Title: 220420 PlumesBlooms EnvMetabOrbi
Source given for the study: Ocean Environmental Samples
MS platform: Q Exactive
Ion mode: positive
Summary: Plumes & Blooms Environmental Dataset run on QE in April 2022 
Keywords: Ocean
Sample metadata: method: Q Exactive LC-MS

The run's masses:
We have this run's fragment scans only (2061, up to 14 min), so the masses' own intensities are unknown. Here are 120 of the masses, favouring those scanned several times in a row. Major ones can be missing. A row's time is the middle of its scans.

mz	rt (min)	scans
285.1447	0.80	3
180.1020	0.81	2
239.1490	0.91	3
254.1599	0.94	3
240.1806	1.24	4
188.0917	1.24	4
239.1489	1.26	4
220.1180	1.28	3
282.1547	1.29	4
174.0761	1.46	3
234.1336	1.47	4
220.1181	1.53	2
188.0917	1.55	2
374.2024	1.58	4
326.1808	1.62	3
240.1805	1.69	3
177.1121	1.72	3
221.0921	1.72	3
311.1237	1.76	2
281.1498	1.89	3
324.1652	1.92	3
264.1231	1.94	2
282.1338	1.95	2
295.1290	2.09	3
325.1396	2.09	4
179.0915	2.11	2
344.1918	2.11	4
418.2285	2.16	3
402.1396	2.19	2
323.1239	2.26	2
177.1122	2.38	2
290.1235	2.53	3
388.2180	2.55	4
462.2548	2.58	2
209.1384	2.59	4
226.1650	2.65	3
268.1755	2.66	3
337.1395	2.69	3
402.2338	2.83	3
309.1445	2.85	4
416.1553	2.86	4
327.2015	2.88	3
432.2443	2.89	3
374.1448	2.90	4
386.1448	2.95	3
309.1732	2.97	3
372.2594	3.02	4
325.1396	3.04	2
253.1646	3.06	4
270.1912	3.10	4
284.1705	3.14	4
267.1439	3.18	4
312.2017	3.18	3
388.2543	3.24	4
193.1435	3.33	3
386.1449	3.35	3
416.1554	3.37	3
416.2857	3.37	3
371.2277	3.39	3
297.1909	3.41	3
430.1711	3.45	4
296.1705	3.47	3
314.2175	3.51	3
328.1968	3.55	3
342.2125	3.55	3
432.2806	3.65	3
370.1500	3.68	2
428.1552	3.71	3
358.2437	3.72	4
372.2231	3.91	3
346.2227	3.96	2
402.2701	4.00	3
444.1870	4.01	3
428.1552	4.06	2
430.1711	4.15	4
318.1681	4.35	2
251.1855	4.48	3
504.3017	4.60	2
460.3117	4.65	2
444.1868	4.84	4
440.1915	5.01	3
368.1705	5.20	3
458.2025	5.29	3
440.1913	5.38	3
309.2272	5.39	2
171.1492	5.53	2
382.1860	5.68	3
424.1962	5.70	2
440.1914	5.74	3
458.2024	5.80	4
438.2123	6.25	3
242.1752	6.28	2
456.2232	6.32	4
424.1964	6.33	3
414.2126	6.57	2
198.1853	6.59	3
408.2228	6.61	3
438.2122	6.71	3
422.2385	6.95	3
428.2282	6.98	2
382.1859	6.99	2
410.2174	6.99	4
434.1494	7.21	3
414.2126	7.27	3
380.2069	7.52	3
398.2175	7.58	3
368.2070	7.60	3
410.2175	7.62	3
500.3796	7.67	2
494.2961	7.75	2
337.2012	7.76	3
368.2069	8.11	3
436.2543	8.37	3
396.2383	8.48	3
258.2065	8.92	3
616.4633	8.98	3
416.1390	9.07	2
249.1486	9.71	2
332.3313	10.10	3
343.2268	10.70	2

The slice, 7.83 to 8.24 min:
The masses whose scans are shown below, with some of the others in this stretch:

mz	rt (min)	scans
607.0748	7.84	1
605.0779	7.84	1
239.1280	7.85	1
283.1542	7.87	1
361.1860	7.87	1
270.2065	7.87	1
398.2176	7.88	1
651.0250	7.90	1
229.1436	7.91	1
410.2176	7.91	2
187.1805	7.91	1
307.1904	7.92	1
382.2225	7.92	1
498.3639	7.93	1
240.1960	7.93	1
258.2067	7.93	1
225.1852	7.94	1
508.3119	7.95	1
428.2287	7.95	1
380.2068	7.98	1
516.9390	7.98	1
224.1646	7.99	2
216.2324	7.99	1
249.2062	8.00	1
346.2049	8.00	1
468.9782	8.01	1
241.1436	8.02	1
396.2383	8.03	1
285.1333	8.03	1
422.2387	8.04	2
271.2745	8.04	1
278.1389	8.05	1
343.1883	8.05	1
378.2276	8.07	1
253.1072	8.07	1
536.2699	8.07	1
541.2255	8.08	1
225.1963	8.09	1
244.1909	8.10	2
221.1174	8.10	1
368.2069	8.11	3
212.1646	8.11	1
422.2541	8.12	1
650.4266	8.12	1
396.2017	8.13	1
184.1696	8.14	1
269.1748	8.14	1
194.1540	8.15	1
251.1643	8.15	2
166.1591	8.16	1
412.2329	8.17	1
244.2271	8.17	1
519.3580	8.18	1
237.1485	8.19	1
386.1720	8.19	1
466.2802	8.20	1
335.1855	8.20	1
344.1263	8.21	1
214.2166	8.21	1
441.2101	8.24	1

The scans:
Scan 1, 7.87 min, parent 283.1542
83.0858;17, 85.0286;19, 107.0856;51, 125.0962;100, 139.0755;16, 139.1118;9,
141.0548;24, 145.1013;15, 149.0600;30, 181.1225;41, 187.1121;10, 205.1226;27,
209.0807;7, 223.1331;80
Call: C15H23O5+; most likely C15H22O5 as [M+H]+. No structure assigned.
Peak assignments:
- m/z 223.1331 C13H19O3+ (loss of C2H4O2)
- m/z 209.0807 C11H13O4+ (loss of C4H10O)
- m/z 205.1226 C13H17O2+ (loss of C2H6O3)
- m/z 187.1121 C13H15O+
- m/z 181.1225 C11H17O2+
- m/z 149.0600 C9H9O2+
- m/z 145.1013 C11H13+
- m/z 141.0548 C7H9O3+
- m/z 139.1118 C9H15O+
- m/z 139.0755 C8H11O2+
- m/z 125.0962 C8H13O+
- m/z 107.0856 C8H11+
- m/z 85.0286 C4H5O2+
- m/z 83.0858 C6H11+

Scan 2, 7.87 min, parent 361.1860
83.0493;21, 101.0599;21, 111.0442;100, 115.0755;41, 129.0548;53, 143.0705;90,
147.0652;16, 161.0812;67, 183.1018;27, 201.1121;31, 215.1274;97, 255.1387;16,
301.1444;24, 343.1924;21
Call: C17H29O8+; most likely C17H28O8 as [M+H]+. No structure assigned.
Peak assignments:
- m/z 215.1274 C11H19O4+
- m/z 201.1121 C10H17O4+
- m/z 183.1018 C10H15O3+
- m/z 161.0812 C7H13O4+
- m/z 147.0652 C6H11O4+
- m/z 143.0705 C7H11O3+
- m/z 129.0548 C6H9O3+
- m/z 115.0755 C6H11O2+
- m/z 111.0442 C6H7O2+
- m/z 101.0599 C5H9O2+
- m/z 83.0493 C5H7O+

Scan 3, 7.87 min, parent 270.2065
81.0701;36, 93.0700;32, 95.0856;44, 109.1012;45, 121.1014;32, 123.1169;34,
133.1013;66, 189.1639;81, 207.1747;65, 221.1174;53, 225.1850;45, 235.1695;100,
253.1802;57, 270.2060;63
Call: C15H28NO3+; most likely C15H24O3 as [M+NH4]+. No structure assigned.
Peak assignments:
- m/z 270.2060 C15H28NO3+ precursor
- m/z 253.1802 C15H25O3+ (loss of NH3)
- m/z 235.1695 C15H23O2+ (loss of H2O + NH3)
- m/z 225.1850 C14H25O2+ (loss of CH3NO)
- m/z 207.1747 C14H23O+ (loss of CH5NO2)
- m/z 189.1639 C14H21+
- m/z 133.1013 C10H13+
- m/z 123.1169 C9H15+
- m/z 121.1014 C9H13+
- m/z 109.1012 C8H13+
- m/z 95.0856 C7H11+
- m/z 93.0700 C7H9+
- m/z 81.0701 C6H9+

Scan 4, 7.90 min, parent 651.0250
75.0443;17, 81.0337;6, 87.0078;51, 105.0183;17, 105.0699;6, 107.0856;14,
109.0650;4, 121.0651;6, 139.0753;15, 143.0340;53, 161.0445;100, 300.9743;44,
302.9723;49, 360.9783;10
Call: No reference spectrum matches. No confident formula. Small ions: 161.0445 C6H9O5+, 143.0340 C6H7O4+, 121.0651 C8H9O+, 107.0856 C8H11+, 105.0699 C8H9+, 105.0183 C3H5O4+, 87.0078 C3H3O3+, 81.0337 C5H5O+, 75.0443 C3H7O2+.

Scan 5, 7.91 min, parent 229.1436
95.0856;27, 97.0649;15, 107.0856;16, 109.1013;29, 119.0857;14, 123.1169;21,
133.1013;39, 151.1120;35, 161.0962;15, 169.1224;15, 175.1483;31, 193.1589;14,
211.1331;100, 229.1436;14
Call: C12H21O4+; most likely C12H20O4 as [M+H]+. No structure assigned.
Peak assignments:
- m/z 229.1436 C12H21O4+ precursor
- m/z 211.1331 C12H19O3+ (loss of H2O)
- m/z 169.1224 C10H17O2+ (loss of C2H4O2)
- m/z 161.0962 C11H13O+
- m/z 151.1120 C10H15O+ (loss of C2H6O3)
- m/z 133.1013 C10H13+
- m/z 123.1169 C9H15+
- m/z 119.0857 C9H11+
- m/z 109.1013 C8H13+
- m/z 107.0856 C8H11+
- m/z 97.0649 C6H9O+
- m/z 95.0856 C7H11+

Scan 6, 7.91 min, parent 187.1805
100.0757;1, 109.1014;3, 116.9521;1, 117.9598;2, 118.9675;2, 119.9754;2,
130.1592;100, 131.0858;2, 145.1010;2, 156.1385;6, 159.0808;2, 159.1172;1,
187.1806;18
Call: C10H23N2O+; most likely C10H22N2O as [M+H]+. No structure assigned.
Candidates for C10H22N2O [M+H]+, with the chance of each:
- 1,1-dibutyl-3-methylurea, CCCCN(CCCC)C(=O)NC, p=0.31
- none of these, p=0.69
Peak assignments:
- m/z 187.1806 C10H23N2O+ precursor
- m/z 156.1385 C9H18NO+ (loss of CH5N)
- m/z 130.1592 C8H20N+ (loss of C2H3NO)

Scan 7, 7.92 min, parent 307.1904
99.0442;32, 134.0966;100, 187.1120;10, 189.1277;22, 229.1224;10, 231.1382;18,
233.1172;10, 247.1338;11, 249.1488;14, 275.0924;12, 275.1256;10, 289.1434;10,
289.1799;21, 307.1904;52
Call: Composition C18H27O4+; not identified further.
Peak assignments:
- m/z 307.1904 C18H27O4+ precursor
- m/z 289.1799 C18H25O3+ (loss of H2O)
- m/z 249.1488 C15H21O3+ (loss of C3H6O)
- m/z 247.1338 C15H19O3+ (loss of C3H8O)
- m/z 233.1172 C14H17O3+ (loss of C4H10O)
- m/z 231.1382 C15H19O2+ (loss of C3H8O2)
- m/z 229.1224 C15H17O2+
- m/z 189.1277 C13H17O+
- m/z 187.1120 C13H15O+
- m/z 99.0442 C5H7O2+

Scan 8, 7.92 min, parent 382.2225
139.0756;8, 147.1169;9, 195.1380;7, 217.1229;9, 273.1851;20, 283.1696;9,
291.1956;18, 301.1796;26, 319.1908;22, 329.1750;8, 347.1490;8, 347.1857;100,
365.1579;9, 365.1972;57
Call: C20H32NO6+; most likely C20H28O6 as [M+NH4]+. No structure assigned.
Peak assignments:
- m/z 365.1972 C20H29O6+ (loss of NH3)
- m/z 347.1857 C20H27O5+ (loss of H2O + NH3)
- m/z 329.1750 C20H25O4+ (loss of 2 H2O + NH3)
- m/z 319.1908 C19H27O4+ (loss of CH5NO2)
- m/z 301.1796 C19H25O3+
- m/z 291.1956 C18H27O3+ (loss of C2H5NO3)
- m/z 283.1696 C19H23O2+
- m/z 273.1851 C18H25O2+
- m/z 217.1229 C14H17O2+
- m/z 195.1380 C12H19O2+
- m/z 147.1169 C11H15+
- m/z 139.0756 C8H11O2+

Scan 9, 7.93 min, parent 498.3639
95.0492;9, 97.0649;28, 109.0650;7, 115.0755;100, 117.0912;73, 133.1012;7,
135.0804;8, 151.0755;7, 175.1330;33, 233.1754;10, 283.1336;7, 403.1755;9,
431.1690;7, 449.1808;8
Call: C24H52NO9+; most likely C24H48O9 as [M+NH4]+. No structure assigned.
Peak assignments:
- m/z 233.1754 C12H25O4+
- m/z 175.1330 C9H19O3+
- m/z 151.0755 C9H11O2+
- m/z 135.0804 C9H11O+
- m/z 133.1012 C10H13+
- m/z 117.0912 C6H13O2+
- m/z 115.0755 C6H11O2+
- m/z 109.0650 C7H9O+
- m/z 97.0649 C6H9O+
- m/z 95.0492 C6H7O+

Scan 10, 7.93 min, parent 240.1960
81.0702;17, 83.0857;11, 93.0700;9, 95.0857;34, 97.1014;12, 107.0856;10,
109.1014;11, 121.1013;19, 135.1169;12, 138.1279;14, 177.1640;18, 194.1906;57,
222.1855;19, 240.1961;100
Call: Composition C14H26NO2+; not identified further.
Peak assignments:
- m/z 240.1961 C14H26NO2+ precursor
- m/z 222.1855 C14H24NO+ (loss of H2O)
- m/z 194.1906 C13H24N+ (loss of CH2O2)
- m/z 177.1640 C13H21+ (loss of CH5NO2)
- m/z 138.1279 C9H16N+
- m/z 135.1169 C10H15+
- m/z 121.1013 C9H13+
- m/z 109.1014 C8H13+
- m/z 107.0856 C8H11+
- m/z 97.1014 C7H13+
- m/z 95.0857 C7H11+
- m/z 93.0700 C7H9+
- m/z 83.0857 C6H11+
- m/z 81.0702 C6H9+

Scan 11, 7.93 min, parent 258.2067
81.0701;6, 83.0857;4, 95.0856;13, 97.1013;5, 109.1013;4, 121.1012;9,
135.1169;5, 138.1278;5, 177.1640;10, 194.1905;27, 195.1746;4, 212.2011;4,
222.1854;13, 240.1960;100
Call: C14H28NO3+; most likely C14H27NO3 as [M+H]+. No structure assigned. Likely class: Fatty Acyls.
Candidates for C14H27NO3 [M+H]+, with the chance of each:
- 14-amino-14-oxotetradecanoic acid, NC(=O)CCCCCCCCCCCCC(=O)O (in silico), p=0.12
- 14-amino-7-oxotetradecanoic acid, NCCCCCCCC(=O)CCCCCC(=O)O, p=0.06
- none of these, p=0.82
Peak assignments:
- m/z 240.1960 C14H26NO2+ (loss of H2O)
- m/z 222.1854 C14H24NO+ (loss of 2 H2O)
- m/z 212.2011 C13H26NO+ (loss of CH2O2)
- m/z 195.1746 C13H23O+ (loss of CH5NO2)
- m/z 194.1905 C13H24N+ (loss of CH2O2 + H2O)
- m/z 177.1640 C13H21+
- m/z 138.1278 C9H16N+
- m/z 135.1169 C10H15+
- m/z 121.1012 C9H13+
- m/z 109.1013 C8H13+
- m/z 97.1013 C7H13+
- m/z 95.0856 C7H11+
- m/z 83.0857 C6H11+
- m/z 81.0701 C6H9+

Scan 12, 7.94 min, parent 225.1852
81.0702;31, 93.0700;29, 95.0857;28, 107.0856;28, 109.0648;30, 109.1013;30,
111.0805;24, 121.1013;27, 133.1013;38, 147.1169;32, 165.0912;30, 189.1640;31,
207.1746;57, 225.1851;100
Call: Composition C14H25O2+; not identified further.
Peak assignments:
- m/z 225.1851 C14H25O2+ precursor
- m/z 207.1746 C14H23O+ (loss of H2O)
- m/z 189.1640 C14H21+ (loss of 2 H2O)
- m/z 147.1169 C11H15+
- m/z 121.1013 C9H13+
- m/z 111.0805 C7H11O+
- m/z 109.1013 C8H13+
- m/z 109.0648 C7H9O+
- m/z 107.0856 C8H11+
- m/z 95.0857 C7H11+
- m/z 93.0700 C7H9+
- m/z 81.0702 C6H9+

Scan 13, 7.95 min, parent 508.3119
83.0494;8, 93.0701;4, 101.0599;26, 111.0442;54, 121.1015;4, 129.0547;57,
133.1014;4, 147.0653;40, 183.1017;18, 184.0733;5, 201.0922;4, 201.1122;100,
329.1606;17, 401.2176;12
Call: Likely O=C(CCCCC(=O)OCCCCOC(=O)CCCCC(=O)OCCCCO)OCCCCO (C24H42O10, [M+NH4]+). Likely class: Carboxylic acids and derivatives.
Candidates for C24H42O10 [M+NH4]+, with the chance of each:
- O=C(CCCCC(=O)OCCCCOC(=O)CCCCC(=O)OCCCCO)OCCCCO, p=0.76
- none of these, p=0.24
Peak assignments:
- m/z 201.1122 C10H17O4+ (*C(=O)CCCCC(=O)OCCCCO)
- m/z 183.1017 C10H15O3+
- m/z 147.0653 C6H11O4+
- m/z 133.1014 C10H13+
- m/z 129.0547 C6H9O3+
- m/z 121.1015 C9H13+
- m/z 111.0442 C6H7O2+
- m/z 101.0599 C5H9O2+
- m/z 93.0701 C7H9+
- m/z 83.0494 C5H7O+

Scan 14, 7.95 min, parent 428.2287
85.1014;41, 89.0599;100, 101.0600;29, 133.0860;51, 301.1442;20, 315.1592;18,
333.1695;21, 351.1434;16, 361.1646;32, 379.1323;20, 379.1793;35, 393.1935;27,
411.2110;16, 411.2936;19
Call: C21H34NO8+; most likely C21H30O8 as [M+NH4]+. No structure assigned.
Peak assignments:
- m/z 361.1646 C20H25O6+
- m/z 351.1434 C18H23O7+
- m/z 333.1695 C19H25O5+
- m/z 315.1592 C19H23O4+
- m/z 301.1442 C18H21O4+
- m/z 133.0860 C6H13O3+
- m/z 101.0600 C5H9O2+
- m/z 89.0599 C4H9O2+
- m/z 85.1014 C6H13+

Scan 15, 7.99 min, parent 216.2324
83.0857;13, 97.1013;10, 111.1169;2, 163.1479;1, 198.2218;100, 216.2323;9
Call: A weak lead: SPB 13:0;O, C13H29NO, [M+H]+.
Peak assignments:
- m/z 216.2323 C13H30NO+ precursor
- m/z 198.2218 C13H28N+ (loss of H2O)
- m/z 97.1013 C7H13+
- m/z 83.0857 C6H11+

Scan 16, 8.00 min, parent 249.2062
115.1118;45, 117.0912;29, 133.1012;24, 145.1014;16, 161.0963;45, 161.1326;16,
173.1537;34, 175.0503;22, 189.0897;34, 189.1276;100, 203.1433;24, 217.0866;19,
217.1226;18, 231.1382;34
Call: Best ion formula, uncertain: C13H29O4+. This scan alone may not settle the call. Some main peaks are unassigned, so the spectrum may be mixed.

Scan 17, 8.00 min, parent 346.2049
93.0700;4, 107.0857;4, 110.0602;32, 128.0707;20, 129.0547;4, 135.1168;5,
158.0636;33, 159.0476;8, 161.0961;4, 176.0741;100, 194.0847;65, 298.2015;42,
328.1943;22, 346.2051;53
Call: Best ion formula, uncertain: C17H32NO4S+.
Peak assignments:
- m/z 346.2051 C17H32NO4S+ precursor
- m/z 328.1943 C17H30NO3S+ (loss of H2O)
- m/z 298.2015 C16H28NO4+ (loss of CH4S)
- m/z 194.0847 C7H16NO3S+
- m/z 176.0741 C7H14NO2S+
- m/z 159.0476 C7H11O2S+
- m/z 158.0636 C7H12NOS+
- m/z 135.1168 C10H15+
- m/z 129.0547 C6H9O3+
- m/z 128.0707 C6H10NO2+
- m/z 110.0602 C6H8NO+
- m/z 93.0700 C7H9+

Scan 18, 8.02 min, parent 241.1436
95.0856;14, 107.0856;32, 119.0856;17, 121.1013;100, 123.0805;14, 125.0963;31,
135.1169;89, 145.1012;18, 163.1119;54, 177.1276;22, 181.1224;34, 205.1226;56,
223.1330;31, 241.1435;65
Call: C13H21O4+; most likely C13H20O4 as [M+H]+. No structure assigned.
Peak assignments:
- m/z 241.1435 C13H21O4+ precursor
- m/z 223.1330 C13H19O3+ (loss of H2O)
- m/z 205.1226 C13H17O2+ (loss of 2 H2O)
- m/z 181.1224 C11H17O2+ (loss of C2H4O2)
- m/z 177.1276 C12H17O+ (loss of CH2O2 + H2O)
- m/z 163.1119 C11H15O+ (loss of C2H6O3)
- m/z 145.1012 C11H13+
- m/z 135.1169 C10H15+
- m/z 125.0963 C8H13O+
- m/z 123.0805 C8H11O+
- m/z 121.1013 C9H13+
- m/z 119.0856 C9H11+
- m/z 107.0856 C8H11+
- m/z 95.0856 C7H11+

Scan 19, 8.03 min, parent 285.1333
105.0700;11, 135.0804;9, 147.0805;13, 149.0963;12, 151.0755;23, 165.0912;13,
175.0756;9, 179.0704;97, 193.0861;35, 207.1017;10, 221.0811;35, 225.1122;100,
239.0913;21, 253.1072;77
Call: C14H21O6+; most likely C14H20O6 as [M+H]+. No structure assigned.
Peak assignments:
- m/z 253.1072 C13H17O5+ (loss of CH4O)
- m/z 239.0913 C12H15O5+ (loss of C2H6O)
- m/z 225.1122 C12H17O4+ (loss of C2H4O2)
- m/z 221.0811 C12H13O4+
- m/z 207.1017 C12H15O3+ (loss of C2H6O3)
- m/z 193.0861 C11H13O3+ (loss of C3H8O3)
- m/z 179.0704 C10H11O3+
- m/z 175.0756 C11H11O2+
- m/z 165.0912 C10H13O2+
- m/z 151.0755 C9H11O2+
- m/z 149.0963 C10H13O+
- m/z 147.0805 C10H11O+
- m/z 135.0804 C9H11O+
- m/z 105.0700 C8H9+

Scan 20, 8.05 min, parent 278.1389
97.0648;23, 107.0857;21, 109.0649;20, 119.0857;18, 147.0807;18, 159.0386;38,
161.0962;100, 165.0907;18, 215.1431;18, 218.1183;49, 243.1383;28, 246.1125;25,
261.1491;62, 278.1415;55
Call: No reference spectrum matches. No confident formula. Neutral losses: CH4O to 246.1125, C2H4O2 to 218.1183. Small ions: 119.0857 C9H11+, 109.0649 C7H9O+, 107.0857 C8H11+, 97.0648 C6H9O+.

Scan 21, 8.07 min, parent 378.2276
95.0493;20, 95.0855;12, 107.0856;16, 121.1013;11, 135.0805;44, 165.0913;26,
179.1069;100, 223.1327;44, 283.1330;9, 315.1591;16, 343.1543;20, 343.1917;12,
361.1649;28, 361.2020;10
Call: [M+NH4]+ of C21H28O5; a weak lead is CC(C)(c1ccc(OCCO)cc1)c1ccc(OCCOCCO)cc1 or something close to it. Likely class: Benzene and substituted derivatives.
Candidates for C21H28O5 [M+NH4]+, with the chance of each:
- CC(C)(c1ccc(OCCO)cc1)c1ccc(OCCOCCO)cc1, p=0.24
- none of these, p=0.76
Peak assignments:
- m/z 361.2020 C21H29O5+ (loss of NH3)
- m/z 343.1917 C21H27O4+ (loss of H2O + NH3)
- m/z 315.1591 C19H23O4+
- m/z 283.1330 C18H19O3+
- m/z 223.1327 C13H19O3+
- m/z 179.1069 C11H15O2+
- m/z 165.0913 C10H13O2+
- m/z 135.0805 C9H11O+
- m/z 121.1013 C9H13+
- m/z 107.0856 C8H11+
- m/z 95.0855 C7H11+
- m/z 95.0493 C6H7O+

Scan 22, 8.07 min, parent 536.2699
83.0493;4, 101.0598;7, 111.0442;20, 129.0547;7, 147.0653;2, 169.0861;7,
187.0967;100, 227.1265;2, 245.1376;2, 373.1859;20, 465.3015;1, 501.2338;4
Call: C24H42NO12+; most likely C24H38O12 as [M+NH4]+. No structure assigned. Likely class: Carboxylic acids and derivatives.
Peak assignments:
- m/z 501.2338 C24H37O11+ (loss of H2O + NH3)
- m/z 373.1859 C18H29O8+
- m/z 187.0967 C9H15O4+
- m/z 169.0861 C9H13O3+
- m/z 129.0547 C6H9O3+
- m/z 111.0442 C6H7O2+
- m/z 101.0598 C5H9O2+

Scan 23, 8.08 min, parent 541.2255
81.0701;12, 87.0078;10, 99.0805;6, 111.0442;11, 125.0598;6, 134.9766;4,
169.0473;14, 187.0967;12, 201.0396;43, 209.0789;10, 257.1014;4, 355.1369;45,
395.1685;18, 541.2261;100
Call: Comes out with scan 22, and together they fit one molecule, C24H38O12, as [M+NH4]+ there and [M+Na]+ here. So this ion is probably C24H38NaO12+.
Peak assignments:
- m/z 541.2261 C24H38NaO12+ precursor
- m/z 395.1685 C18H28NaO8+
- m/z 355.1369 C15H24NaO8+
- m/z 257.1014 C12H17O6+
- m/z 209.0789 C9H14NaO4+
- m/z 201.0396 C8H9O6+
- m/z 187.0967 C9H15O4+
- m/z 169.0473 C6H10NaO4+
- m/z 125.0598 C7H9O2+
- m/z 111.0442 C6H7O2+
- m/z 99.0805 C6H11O+
- m/z 87.0078 C3H3O3+
- m/z 81.0701 C6H9+

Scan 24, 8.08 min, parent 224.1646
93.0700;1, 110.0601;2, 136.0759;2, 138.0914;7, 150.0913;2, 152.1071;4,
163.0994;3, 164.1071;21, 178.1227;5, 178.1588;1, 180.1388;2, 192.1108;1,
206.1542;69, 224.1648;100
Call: C13H22NO2+; most likely C13H21NO2 as [M+H]+. No structure assigned.
Peak assignments:
- m/z 224.1648 C13H22NO2+ precursor
- m/z 206.1542 C13H20NO+ (loss of H2O)
- m/z 178.1227 C11H16NO+ (loss of C2H6O)
- m/z 164.1071 C10H14NO+ (loss of C3H8O)
- m/z 152.1071 C9H14NO+ (loss of C4H8O)
- m/z 138.0914 C8H12NO+ (loss of C5H10O)

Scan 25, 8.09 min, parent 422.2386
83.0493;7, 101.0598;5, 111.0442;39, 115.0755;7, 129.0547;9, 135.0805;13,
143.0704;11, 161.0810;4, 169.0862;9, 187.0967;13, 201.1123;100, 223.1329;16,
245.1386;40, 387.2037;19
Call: C19H36NO9+; most likely C19H32O9 as [M+NH4]+. No structure assigned.
Peak assignments:
- m/z 245.1386 C12H21O5+
- m/z 223.1329 C13H19O3+
- m/z 201.1123 C10H17O4+
- m/z 187.0967 C9H15O4+
- m/z 169.0862 C9H13O3+
- m/z 161.0810 C7H13O4+
- m/z 143.0704 C7H11O3+
- m/z 135.0805 C9H11O+
- m/z 129.0547 C6H9O3+
- m/z 115.0755 C6H11O2+
- m/z 111.0442 C6H7O2+
- m/z 101.0598 C5H9O2+
- m/z 83.0493 C5H7O+

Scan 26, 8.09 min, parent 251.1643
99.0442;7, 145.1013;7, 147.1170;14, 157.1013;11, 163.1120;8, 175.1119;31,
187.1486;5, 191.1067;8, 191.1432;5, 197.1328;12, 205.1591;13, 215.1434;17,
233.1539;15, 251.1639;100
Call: Composition C15H23O3+; not identified further.
Peak assignments:
- m/z 251.1639 C15H23O3+ precursor
- m/z 233.1539 C15H21O2+ (loss of H2O)
- m/z 215.1434 C15H19O+ (loss of 2 H2O)
- m/z 205.1591 C14H21O+ (loss of CH2O2)
- m/z 197.1328 C15H17+ (loss of 3 H2O)
- m/z 191.1432 C13H19O+ (loss of C2H4O2)
- m/z 191.1067 C12H15O2+ (loss of C3H8O)
- m/z 187.1486 C14H19+ (loss of CH2O2 + H2O)
- m/z 175.1119 C12H15O+ (loss of C3H8O2)
- m/z 163.1120 C11H15O+ (loss of C4H8O2)
- m/z 157.1013 C12H13+
- m/z 147.1170 C11H15+
- m/z 145.1013 C11H13+
- m/z 99.0442 C5H7O2+

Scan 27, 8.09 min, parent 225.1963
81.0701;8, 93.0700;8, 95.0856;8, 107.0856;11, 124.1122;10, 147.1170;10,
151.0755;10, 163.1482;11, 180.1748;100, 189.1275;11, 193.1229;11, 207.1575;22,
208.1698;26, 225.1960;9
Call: Composition C13H25N2O+; not identified further.
Peak assignments:
- m/z 225.1960 C13H25N2O+ precursor
- m/z 208.1698 C13H22NO+ (loss of NH3)
- m/z 180.1748 C12H22N+ (loss of CH3NO)
- m/z 163.1482 C12H19+ (loss of CH6N2O)
- m/z 147.1170 C11H15+
- m/z 124.1122 C8H14N+
- m/z 107.0856 C8H11+
- m/z 95.0856 C7H11+
- m/z 93.0700 C7H9+
- m/z 81.0701 C6H9+

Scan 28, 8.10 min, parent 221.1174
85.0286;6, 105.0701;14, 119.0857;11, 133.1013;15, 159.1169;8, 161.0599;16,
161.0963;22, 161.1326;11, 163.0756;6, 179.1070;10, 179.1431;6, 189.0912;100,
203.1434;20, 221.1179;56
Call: Composition C13H17O3+; not identified further.
Peak assignments:
- m/z 221.1179 C13H17O3+ precursor
- m/z 189.0912 C12H13O2+ (loss of CH4O)
- m/z 179.1070 C11H15O2+ (loss of C2H2O)
- m/z 163.0756 C10H11O2+ (loss of C3H6O)
- m/z 161.0963 C11H13O+ (loss of C2H4O2)
- m/z 161.0599 C10H9O2+ (loss of C3H8O)
- m/z 159.1169 C12H15+ (loss of CH2O3)
- m/z 133.1013 C10H13+ (loss of C3H4O3)
- m/z 119.0857 C9H11+
- m/z 105.0701 C8H9+
- m/z 85.0286 C4H5O2+

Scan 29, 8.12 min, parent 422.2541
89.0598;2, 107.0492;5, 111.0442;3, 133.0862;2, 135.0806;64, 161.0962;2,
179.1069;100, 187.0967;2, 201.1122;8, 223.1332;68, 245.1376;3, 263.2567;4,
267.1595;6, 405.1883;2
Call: C23H36NO6+; most likely C23H32O6 as [M+NH4]+. No structure assigned. Likely class: Benzene and substituted derivatives.
Candidates for C23H32O6 [M+NH4]+, with the chance of each:
- CC(C)(c1ccc(OCCOCCO)cc1)c1ccc(OCCOCCO)cc1, p=0.18
- CC(C)(c1ccc(OCCO)cc1)c1ccc(OCCOCCOCCO)cc1 (in silico), p=0.18
- none of these, p=0.64
Peak assignments:
- m/z 267.1595 C15H23O4+
- m/z 223.1332 C13H19O3+
- m/z 201.1122 C10H17O4+
- m/z 179.1069 C11H15O2+
- m/z 135.0806 C9H11O+
- m/z 107.0492 C7H7O+

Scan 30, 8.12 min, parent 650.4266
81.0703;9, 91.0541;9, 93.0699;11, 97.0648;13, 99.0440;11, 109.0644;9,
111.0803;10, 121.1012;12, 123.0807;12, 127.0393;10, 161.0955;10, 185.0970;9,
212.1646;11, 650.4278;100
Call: Best ion formula, uncertain: C36H60NO9+.
Peak assignments:
- m/z 650.4278 C36H60NO9+ precursor
- m/z 212.1646 C12H22NO2+
- m/z 185.0970 C13H13O+
- m/z 161.0955 C11H13O+
- m/z 127.0393 C6H7O3+
- m/z 123.0807 C8H11O+
- m/z 121.1012 C9H13+
- m/z 111.0803 C7H11O+
- m/z 109.0644 C7H9O+
- m/z 99.0440 C5H7O2+
- m/z 97.0648 C6H9O+
- m/z 93.0699 C7H9+
- m/z 91.0541 C7H7+
- m/z 81.0703 C6H9+

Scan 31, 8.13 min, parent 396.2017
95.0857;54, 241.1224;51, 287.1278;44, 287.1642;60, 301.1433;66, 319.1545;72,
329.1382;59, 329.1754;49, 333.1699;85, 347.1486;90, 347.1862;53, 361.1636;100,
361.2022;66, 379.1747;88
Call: Composition C20H30NO7+; not identified further.
Peak assignments:
- m/z 379.1747 C20H27O7+ (loss of NH3)
- m/z 347.1486 C19H23O6+
- m/z 333.1699 C19H25O5+ (loss of CH5NO2)
- m/z 329.1382 C19H21O5+
- m/z 319.1545 C18H23O5+ (loss of C2H7NO2)
- m/z 301.1433 C18H21O4+
- m/z 287.1642 C18H23O3+
- m/z 287.1278 C17H19O4+
- m/z 95.0857 C7H11+

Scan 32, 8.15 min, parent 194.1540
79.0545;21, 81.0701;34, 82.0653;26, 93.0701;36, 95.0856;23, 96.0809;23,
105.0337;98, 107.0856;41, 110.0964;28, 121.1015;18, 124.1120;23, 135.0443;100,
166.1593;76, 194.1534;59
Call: Best ion formula, uncertain: C12H20NO+.
Peak assignments:
- m/z 194.1534 C12H20NO+ precursor
- m/z 166.1593 C11H20N+ (loss of CO)
- m/z 124.1120 C8H14N+ (loss of C4H6O)
- m/z 121.1015 C9H13+ (loss of C3H7NO)
- m/z 110.0964 C7H12N+ (loss of C5H8O)
- m/z 107.0856 C8H11+ (loss of C4H9NO)
- m/z 105.0337 C7H5O+
- m/z 96.0809 C6H10N+ (loss of C6H10O)
- m/z 95.0856 C7H11+ (loss of C5H9NO)
- m/z 93.0701 C7H9+
- m/z 82.0653 C5H8N+
- m/z 81.0701 C6H9+
- m/z 79.0545 C6H7+

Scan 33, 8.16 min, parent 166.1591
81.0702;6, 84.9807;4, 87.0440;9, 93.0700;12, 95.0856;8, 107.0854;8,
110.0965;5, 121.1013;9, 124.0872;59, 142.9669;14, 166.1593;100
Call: Best ion formula, uncertain: C11H20N+. May be an in-source fragment.

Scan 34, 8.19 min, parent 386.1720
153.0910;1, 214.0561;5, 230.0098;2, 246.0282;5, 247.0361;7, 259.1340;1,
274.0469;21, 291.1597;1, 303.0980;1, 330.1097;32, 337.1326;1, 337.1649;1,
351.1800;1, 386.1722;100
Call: Best ion formula, uncertain: C21H28N3S2+.
Peak assignments:
- m/z 386.1722 C21H28N3S2+ precursor
- m/z 330.1097 C17H20N3S2+ (loss of C4H8)
- m/z 274.0469 C13H12N3S2+
- m/z 247.0361 C12H11N2S2+
- m/z 246.0282 C12H10N2S2+•
- m/z 230.0098 C12H8NS2+
- m/z 214.0561 C12H10N2S+•

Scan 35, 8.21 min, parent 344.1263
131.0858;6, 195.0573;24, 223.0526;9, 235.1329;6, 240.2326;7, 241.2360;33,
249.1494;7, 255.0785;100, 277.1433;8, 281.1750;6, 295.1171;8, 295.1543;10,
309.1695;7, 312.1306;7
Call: Reads as calcium adduct ion (CaC13H24N2O6+).

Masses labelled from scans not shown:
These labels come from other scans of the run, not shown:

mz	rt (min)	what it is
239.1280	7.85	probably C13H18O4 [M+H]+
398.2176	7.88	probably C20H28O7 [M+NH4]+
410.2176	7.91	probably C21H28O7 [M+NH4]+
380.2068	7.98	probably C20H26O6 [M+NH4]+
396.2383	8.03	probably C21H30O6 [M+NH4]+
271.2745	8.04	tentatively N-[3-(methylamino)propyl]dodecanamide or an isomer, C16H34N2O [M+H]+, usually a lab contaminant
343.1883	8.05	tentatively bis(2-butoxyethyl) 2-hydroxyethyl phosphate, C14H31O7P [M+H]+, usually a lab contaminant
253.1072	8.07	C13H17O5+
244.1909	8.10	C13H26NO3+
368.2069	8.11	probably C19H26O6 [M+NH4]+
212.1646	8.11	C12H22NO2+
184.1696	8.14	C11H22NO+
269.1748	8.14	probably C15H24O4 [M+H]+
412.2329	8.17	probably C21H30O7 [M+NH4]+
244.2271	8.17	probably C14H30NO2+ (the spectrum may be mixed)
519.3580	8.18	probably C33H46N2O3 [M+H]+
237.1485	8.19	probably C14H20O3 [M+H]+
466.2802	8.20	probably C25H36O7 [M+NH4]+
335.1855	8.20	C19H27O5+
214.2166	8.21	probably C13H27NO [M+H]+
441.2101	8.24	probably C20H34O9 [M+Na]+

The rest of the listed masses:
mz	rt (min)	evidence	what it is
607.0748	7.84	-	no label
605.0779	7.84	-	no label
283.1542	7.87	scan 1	probably C15H22O5 [M+H]+
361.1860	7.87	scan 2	probably C17H28O8 [M+H]+
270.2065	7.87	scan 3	probably C15H24O3 [M+NH4]+
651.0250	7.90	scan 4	no label
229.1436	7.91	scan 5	probably C12H20O4 [M+H]+
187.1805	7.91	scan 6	probably C10H22N2O [M+H]+
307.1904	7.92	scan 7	C18H27O4+
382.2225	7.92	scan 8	probably C20H28O6 [M+NH4]+
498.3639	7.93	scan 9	probably C24H48O9 [M+NH4]+
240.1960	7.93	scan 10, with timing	probably [M+H-H2O]+ of the molecule that gives 258.2067 (C14H27NO3)
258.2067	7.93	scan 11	probably C14H27NO3 [M+H]+
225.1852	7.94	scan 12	C14H25O2+
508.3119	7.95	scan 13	likely O=C(CCCCC(=O)OCCCCOC(=O)CCCCC(=O)OCCCCO)OCCCCO, C24H42O10 [M+NH4]+, usually a lab contaminant
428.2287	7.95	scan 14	probably C21H30O8 [M+NH4]+
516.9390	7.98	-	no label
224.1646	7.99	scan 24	probably C13H21NO2 [M+H]+
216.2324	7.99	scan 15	tentatively SPB 13:0;O, C13H29NO [M+H]+
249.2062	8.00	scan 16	tentatively C13H29O4+ (the spectrum may be mixed)
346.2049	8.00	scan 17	tentatively C17H32NO4S+
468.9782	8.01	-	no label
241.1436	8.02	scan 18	probably C13H20O4 [M+H]+
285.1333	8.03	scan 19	probably C14H20O6 [M+H]+
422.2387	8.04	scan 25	probably C19H32O9 [M+NH4]+
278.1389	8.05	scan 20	no label
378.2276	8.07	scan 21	tentatively CC(C)(c1ccc(OCCO)cc1)c1ccc(OCCOCCO)cc1 or an isomer, C21H28O5 [M+NH4]+, usually a lab contaminant
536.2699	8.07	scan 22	probably C24H38O12 [M+NH4]+
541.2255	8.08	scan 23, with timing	probably [M+Na]+ of the molecule that gives 536.2699 (C24H38O12)
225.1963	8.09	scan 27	C13H25N2O+
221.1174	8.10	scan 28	C13H17O3+
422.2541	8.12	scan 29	probably C23H32O6 [M+NH4]+
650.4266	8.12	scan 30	tentatively C36H60NO9+
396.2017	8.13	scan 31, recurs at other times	C20H30NO7+ (perhaps background, or a peak's tail)
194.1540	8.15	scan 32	tentatively C12H20NO+
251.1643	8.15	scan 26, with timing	probably [M+H-H2O]+ of the molecule that gives 269.1748 (C15H24O4)
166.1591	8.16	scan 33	tentatively C11H20N+
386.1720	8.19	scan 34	tentatively C21H28N3S2+
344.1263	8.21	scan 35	probably a calcium adduct ion

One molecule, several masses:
- At 7.93 min, 2 masses probably come from one molecule, C14H27NO3: 258.2067 [M+H]+ and 240.1960 [M+H-H2O]+.
- At 8.07 min, 2 masses probably come from one molecule, C24H38O12: 536.2699 [M+NH4]+ and 541.2255 [M+Na]+.
- At 8.14 min, 2 masses probably come from one molecule, C15H24O4: 269.1748 [M+H]+ and 251.1643 [M+H-H2O]+.